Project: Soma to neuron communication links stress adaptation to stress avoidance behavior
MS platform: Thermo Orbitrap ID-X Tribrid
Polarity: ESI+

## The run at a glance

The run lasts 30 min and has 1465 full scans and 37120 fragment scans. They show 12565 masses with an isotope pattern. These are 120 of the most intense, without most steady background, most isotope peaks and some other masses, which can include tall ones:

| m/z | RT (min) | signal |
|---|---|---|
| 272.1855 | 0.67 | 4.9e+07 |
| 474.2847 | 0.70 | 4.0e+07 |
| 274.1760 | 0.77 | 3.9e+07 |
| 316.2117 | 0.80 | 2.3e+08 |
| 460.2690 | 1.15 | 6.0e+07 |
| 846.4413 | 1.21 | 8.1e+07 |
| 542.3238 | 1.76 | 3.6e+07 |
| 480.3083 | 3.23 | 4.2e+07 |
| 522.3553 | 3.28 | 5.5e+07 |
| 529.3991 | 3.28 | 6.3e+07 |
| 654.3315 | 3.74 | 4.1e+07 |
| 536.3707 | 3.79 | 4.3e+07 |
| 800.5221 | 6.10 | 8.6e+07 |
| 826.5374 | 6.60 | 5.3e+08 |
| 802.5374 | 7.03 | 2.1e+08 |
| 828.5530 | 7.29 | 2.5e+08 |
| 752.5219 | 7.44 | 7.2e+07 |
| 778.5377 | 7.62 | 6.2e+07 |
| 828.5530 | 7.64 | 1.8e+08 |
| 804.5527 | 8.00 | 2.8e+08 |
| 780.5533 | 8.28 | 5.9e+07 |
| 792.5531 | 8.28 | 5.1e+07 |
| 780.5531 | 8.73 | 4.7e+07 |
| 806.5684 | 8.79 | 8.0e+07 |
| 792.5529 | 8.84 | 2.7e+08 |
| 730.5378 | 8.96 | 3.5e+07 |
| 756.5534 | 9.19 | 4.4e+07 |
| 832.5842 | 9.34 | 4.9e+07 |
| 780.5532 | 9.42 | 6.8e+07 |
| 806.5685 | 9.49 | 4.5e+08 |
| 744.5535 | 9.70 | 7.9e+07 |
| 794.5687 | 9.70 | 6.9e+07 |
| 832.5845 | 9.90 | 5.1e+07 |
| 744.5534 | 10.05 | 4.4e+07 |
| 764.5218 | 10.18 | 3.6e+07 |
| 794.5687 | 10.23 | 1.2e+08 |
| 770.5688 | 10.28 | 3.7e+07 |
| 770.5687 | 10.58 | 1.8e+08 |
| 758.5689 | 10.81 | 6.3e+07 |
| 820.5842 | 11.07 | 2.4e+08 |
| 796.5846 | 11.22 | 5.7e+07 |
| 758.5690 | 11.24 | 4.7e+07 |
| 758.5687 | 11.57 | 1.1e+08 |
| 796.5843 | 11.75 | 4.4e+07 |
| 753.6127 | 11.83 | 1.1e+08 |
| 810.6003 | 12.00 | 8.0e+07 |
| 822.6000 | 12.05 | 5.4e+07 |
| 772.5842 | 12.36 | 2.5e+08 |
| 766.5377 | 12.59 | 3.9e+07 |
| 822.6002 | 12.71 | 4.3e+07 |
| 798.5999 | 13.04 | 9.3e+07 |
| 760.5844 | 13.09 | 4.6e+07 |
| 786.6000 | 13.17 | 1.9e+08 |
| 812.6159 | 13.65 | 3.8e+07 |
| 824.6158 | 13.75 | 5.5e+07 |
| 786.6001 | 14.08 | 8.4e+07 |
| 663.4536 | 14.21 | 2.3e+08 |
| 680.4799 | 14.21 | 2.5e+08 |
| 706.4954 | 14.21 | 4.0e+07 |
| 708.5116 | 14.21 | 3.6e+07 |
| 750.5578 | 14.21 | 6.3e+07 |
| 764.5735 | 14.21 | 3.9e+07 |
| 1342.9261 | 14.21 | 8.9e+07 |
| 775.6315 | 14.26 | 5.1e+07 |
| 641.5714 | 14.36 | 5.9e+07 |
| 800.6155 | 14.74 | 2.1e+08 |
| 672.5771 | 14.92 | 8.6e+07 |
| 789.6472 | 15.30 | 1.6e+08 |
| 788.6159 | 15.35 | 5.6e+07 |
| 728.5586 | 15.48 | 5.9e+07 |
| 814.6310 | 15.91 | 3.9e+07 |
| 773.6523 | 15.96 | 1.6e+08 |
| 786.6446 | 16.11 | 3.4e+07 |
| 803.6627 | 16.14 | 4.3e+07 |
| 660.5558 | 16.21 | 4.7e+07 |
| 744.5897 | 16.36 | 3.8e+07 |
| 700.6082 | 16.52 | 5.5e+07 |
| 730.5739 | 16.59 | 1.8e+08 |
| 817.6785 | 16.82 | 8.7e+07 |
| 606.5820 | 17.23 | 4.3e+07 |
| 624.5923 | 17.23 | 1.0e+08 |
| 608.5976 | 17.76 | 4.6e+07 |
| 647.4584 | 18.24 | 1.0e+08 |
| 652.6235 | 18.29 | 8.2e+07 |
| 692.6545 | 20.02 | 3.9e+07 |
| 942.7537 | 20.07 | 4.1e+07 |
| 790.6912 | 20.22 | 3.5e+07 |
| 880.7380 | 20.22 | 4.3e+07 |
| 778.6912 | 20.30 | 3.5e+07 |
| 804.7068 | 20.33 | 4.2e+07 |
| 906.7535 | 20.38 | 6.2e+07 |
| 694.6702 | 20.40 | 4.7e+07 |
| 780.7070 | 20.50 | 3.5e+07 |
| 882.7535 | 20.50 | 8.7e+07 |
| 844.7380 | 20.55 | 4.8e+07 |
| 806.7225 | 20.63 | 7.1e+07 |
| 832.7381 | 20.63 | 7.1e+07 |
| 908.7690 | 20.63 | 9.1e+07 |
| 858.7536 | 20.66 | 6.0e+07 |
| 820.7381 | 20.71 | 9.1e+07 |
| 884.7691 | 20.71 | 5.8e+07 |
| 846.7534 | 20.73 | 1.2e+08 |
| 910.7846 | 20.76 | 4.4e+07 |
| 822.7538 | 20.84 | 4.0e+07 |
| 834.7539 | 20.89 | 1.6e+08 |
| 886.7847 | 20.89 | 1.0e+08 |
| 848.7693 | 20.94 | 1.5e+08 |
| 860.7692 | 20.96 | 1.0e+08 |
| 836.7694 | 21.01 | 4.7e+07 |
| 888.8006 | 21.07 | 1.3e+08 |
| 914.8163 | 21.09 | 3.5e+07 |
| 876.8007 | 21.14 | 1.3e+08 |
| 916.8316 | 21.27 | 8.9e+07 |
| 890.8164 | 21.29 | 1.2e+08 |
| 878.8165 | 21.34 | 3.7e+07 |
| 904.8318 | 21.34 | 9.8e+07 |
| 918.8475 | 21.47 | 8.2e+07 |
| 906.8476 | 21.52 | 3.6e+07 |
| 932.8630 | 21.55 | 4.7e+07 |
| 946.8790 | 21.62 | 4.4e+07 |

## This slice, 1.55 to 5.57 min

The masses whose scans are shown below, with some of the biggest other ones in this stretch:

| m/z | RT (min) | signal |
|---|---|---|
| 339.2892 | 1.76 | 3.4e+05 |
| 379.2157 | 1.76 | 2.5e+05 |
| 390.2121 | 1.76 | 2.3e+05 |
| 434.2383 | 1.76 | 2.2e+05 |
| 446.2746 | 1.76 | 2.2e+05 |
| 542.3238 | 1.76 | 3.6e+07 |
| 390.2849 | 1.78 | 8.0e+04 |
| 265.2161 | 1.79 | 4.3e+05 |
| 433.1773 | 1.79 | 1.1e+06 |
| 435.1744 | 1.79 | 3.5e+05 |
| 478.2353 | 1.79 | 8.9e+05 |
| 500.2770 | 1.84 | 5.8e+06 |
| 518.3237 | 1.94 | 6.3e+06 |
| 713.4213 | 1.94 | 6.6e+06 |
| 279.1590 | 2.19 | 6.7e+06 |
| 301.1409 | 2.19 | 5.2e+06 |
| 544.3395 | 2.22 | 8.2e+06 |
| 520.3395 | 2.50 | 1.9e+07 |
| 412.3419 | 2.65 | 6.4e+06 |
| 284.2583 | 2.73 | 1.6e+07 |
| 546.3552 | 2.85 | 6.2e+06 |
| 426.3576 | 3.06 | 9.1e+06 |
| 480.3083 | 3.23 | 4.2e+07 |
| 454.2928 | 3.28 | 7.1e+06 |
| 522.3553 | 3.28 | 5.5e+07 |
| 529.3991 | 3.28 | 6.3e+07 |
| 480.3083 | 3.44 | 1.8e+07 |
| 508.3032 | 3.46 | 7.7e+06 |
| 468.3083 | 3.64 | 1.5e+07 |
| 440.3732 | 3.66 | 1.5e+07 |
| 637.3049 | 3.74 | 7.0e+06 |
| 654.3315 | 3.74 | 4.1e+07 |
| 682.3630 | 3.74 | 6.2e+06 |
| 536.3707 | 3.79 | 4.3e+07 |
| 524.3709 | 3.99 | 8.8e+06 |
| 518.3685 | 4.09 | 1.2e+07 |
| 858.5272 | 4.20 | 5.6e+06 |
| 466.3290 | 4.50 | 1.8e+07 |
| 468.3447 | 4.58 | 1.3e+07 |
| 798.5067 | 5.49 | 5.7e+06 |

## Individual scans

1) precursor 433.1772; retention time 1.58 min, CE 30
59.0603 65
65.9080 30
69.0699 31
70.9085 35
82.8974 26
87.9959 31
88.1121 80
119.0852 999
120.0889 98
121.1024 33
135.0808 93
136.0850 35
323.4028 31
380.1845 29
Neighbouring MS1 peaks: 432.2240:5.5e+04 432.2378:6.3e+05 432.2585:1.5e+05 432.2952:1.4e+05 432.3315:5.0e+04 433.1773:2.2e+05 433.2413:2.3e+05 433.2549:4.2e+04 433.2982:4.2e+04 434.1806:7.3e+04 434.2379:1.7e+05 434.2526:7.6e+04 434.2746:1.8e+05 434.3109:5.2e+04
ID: Low-mass fragments fit 119.0852 C9H11+, 88.1121 C5H14N+, 59.0603 C2H7N2+. The spectrum may be mixed.

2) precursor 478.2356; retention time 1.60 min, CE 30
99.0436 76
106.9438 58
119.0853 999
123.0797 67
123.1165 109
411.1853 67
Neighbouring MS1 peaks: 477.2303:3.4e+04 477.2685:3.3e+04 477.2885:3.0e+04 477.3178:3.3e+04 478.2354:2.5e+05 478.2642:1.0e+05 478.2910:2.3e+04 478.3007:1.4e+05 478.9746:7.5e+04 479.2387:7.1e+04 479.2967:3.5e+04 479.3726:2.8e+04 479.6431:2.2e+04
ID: Low-mass fragments fit 123.1165 C9H15+, 119.0853 C9H11+, 99.0436 C5H7O2+. The spectrum may be mixed.

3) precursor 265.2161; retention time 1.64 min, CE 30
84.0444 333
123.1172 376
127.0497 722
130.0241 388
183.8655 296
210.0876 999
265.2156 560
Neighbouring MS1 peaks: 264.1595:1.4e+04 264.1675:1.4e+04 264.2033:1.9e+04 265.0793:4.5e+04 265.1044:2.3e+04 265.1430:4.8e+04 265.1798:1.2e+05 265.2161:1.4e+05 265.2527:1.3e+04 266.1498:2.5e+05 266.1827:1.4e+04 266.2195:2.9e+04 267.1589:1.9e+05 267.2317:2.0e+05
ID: Best ion formula, uncertain: C17H29O2+. A better scan would help confirm this. Much of the strong signal is not assigned to this ion. The spectrum may be mixed.

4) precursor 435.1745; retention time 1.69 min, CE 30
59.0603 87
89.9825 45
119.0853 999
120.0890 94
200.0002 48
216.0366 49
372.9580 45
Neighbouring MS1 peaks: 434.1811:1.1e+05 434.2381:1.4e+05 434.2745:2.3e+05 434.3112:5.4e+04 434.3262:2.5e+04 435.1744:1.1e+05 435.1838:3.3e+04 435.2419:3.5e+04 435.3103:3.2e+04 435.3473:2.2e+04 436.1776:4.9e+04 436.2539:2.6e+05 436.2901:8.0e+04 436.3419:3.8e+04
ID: Low-mass fragments fit 119.0853 C9H11+, 59.0603 C2H7N2+. The spectrum may be mixed.

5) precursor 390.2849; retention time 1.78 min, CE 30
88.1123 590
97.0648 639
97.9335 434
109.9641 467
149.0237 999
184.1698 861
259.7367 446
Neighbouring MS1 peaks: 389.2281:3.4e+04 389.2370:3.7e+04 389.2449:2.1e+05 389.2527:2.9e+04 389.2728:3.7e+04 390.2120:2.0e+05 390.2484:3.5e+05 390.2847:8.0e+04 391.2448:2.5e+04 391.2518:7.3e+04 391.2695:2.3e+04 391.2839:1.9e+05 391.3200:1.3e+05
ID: Best ion formula, uncertain: C20H40NO6+. Confidence 0.51. The spectrum may be mixed.
Peak assignments:
  m/z 88.1123 C5H14N+
  m/z 97.0648 C6H9O+
  m/z 149.0237 C8H5O3+
  m/z 184.1698 C11H22NO+

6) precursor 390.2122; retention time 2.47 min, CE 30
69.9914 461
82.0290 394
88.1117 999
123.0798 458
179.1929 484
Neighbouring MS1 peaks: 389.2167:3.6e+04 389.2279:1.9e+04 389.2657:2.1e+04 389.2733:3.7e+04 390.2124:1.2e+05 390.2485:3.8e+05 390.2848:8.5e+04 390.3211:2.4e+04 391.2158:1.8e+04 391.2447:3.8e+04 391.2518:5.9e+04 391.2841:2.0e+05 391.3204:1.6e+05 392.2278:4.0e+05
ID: Best ion formula, uncertain: C18H32NO8+. A better scan would help confirm this. Confidence 0.79. The spectrum may be mixed.
Peak assignments:
  m/z 69.9914 C2NO2+
  m/z 82.0290 C4H4NO+
  m/z 88.1117 C5H14N+
  m/z 123.0798 C8H11O+

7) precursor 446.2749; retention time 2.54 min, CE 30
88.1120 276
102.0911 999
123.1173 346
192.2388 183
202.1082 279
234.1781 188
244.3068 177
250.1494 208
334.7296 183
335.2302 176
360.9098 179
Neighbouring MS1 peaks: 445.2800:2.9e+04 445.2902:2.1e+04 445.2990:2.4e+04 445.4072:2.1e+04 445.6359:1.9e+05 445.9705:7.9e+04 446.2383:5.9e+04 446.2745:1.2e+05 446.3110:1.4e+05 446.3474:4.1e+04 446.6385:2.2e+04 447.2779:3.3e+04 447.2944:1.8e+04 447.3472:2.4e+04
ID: Low-mass fragments fit 102.0911 C5H12NO+, 88.1120 C5H14N+. The spectrum may be mixed.

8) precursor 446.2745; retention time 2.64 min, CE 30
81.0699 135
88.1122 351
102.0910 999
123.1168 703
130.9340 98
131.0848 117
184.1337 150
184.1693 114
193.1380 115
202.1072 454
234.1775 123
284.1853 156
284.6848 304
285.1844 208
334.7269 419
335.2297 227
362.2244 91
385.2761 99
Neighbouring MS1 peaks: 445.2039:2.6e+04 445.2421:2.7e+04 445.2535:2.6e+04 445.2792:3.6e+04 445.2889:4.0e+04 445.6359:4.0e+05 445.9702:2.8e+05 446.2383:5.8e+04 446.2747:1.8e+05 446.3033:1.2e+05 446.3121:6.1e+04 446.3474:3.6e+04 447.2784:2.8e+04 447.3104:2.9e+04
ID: Tentative formulas, best first: C22H40NO8+, score 0.68. Assuming C22H40NO8+: assigned ions: 285.1844 C19H25O2+, 284.1853 C15H26NO4+, 202.1072 C9H16NO4+, 184.1693 C11H22NO+, 184.1337 C10H18NO2+, 131.0848 C10H11+, 123.1168 C9H15+, 81.0699 C6H9+. The spectrum may be mixed.

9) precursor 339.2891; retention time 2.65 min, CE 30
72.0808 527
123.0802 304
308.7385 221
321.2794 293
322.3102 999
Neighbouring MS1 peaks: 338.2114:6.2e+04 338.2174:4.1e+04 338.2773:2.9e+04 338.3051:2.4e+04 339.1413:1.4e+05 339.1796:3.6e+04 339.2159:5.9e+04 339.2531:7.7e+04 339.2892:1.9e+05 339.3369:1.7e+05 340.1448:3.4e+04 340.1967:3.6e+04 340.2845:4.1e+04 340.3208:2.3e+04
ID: Best ion formula, uncertain: C21H39O3+. A better scan would help confirm this. The spectrum may be mixed.

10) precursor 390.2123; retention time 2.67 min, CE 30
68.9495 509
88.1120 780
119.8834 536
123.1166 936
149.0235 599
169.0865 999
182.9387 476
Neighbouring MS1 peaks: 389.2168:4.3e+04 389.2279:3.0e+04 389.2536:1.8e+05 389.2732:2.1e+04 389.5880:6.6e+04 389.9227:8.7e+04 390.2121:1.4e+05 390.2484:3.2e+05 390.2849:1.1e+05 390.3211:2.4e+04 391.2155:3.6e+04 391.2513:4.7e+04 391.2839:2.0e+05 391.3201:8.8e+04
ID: Best ion formula, uncertain: C18H32NO8+. A better scan would help confirm this. Confidence 0.79. The spectrum may be mixed.
Peak assignments:
  m/z 88.1120 C5H14N+
  m/z 123.1166 C9H15+
  m/z 149.0235 C8H5O3+
  m/z 169.0865 C9H13O3+

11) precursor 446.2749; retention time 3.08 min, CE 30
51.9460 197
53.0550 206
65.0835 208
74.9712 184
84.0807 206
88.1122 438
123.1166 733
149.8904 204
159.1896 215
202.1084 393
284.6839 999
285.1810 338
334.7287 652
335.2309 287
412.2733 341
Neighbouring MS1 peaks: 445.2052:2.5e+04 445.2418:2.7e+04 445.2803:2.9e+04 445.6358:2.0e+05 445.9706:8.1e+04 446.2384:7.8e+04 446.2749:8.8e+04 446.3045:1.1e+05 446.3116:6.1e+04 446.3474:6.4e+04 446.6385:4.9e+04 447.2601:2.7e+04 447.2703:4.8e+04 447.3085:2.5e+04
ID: Low-mass fragments fit 123.1166 C9H15+, 88.1122 C5H14N+, 84.0807 C5H10N+. The spectrum may be mixed.

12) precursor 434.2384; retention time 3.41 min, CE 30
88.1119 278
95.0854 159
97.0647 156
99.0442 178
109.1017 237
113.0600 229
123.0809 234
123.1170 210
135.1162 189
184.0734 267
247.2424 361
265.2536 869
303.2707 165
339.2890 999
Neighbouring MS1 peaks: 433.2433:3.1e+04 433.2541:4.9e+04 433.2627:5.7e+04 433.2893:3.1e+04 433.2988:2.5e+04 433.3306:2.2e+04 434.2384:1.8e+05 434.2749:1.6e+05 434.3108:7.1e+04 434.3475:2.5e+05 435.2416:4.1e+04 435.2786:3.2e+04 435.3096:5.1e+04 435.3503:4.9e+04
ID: Low-mass fragments fit 135.1162 C10H15+, 99.0442 C5H7O2+, 97.0647 C6H9O+, 95.0854 C7H11+, 88.1119 C5H14N+. The spectrum may be mixed.

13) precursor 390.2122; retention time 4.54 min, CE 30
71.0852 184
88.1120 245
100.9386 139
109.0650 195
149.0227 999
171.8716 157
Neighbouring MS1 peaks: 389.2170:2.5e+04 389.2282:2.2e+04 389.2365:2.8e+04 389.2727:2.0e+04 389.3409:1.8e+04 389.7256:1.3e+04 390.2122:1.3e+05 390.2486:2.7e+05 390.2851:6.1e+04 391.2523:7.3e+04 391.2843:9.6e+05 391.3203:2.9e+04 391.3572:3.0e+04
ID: Low-mass fragments fit 149.0227 C8H5O3+, 88.1120 C5H14N+, 71.0852 C5H11+. The spectrum may be mixed.

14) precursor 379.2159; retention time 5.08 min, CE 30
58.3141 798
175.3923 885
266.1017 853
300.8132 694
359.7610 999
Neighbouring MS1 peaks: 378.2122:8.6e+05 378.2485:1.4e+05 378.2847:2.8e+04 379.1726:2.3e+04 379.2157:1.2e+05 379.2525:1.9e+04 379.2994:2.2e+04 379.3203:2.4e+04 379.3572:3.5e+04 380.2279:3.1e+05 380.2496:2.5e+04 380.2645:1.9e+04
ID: Best ion formula, uncertain: C17H32NO8+. The selected precursor is its M+1 isotope peak. The spectrum may be mixed.

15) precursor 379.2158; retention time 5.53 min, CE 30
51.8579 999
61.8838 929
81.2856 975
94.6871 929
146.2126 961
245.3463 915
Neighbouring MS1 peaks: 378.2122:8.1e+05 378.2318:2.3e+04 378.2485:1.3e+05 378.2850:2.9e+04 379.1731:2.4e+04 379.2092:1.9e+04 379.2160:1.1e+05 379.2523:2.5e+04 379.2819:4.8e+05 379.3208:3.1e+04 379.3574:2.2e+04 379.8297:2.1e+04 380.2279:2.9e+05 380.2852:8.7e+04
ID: Best ion formula, uncertain: C17H32NO8+. The selected precursor is its M+1 isotope peak. The spectrum may be mixed.

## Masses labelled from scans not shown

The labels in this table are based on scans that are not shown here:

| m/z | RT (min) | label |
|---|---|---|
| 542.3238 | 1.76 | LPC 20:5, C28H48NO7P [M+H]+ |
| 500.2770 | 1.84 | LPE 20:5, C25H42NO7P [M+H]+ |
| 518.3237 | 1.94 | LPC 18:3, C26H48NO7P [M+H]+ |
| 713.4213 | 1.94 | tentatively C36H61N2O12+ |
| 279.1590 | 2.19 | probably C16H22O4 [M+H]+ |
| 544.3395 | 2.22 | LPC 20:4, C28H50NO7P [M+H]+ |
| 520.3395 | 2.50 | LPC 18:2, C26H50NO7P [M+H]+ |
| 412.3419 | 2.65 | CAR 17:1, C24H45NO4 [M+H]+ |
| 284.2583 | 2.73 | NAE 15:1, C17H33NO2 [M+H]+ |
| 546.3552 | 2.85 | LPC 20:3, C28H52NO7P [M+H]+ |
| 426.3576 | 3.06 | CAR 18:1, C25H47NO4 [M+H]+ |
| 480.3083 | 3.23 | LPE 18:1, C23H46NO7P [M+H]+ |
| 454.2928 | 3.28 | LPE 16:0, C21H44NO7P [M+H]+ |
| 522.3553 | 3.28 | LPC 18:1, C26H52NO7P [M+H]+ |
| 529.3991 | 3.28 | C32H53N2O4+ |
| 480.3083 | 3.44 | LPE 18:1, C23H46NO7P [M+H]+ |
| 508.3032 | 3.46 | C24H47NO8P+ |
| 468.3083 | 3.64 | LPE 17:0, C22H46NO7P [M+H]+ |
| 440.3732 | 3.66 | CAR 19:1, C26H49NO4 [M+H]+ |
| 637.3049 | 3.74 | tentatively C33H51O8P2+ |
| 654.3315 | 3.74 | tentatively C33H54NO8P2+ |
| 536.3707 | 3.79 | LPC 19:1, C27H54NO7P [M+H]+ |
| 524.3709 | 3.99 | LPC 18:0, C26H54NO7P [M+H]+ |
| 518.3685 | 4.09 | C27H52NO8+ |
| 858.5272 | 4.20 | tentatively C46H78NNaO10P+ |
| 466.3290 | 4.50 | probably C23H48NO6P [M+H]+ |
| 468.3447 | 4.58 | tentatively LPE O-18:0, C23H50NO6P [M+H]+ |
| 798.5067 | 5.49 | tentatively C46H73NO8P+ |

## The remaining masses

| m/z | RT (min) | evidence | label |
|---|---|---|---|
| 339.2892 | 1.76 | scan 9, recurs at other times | tentatively C21H39O3+ (the spectrum may be mixed) (perhaps background, or a peak's tail) |
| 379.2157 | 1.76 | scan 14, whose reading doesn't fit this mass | no label |
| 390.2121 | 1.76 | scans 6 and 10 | tentatively C18H32NO8+ (the spectrum may be mixed) |
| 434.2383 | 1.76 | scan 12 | no label |
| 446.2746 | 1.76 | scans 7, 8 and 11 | no label |
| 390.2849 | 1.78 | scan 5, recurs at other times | tentatively C20H40NO6+ (the spectrum may be mixed) (perhaps background, or a peak's tail) |
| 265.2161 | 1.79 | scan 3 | tentatively C17H29O2+ (the spectrum may be mixed) |
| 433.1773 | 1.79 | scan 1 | no label |
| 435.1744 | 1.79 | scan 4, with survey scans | probably an isotope peak of 433.1773 |
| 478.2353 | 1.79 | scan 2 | no label |
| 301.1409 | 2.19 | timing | probably [M+Na]+ of the molecule that gives 279.1590 (C16H22O4) |
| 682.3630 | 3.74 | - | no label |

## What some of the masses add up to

- At 2.19 min, 2 masses probably come from one molecule, C16H22O4: 279.1590 [M+H]+ and 301.1409 [M+Na]+.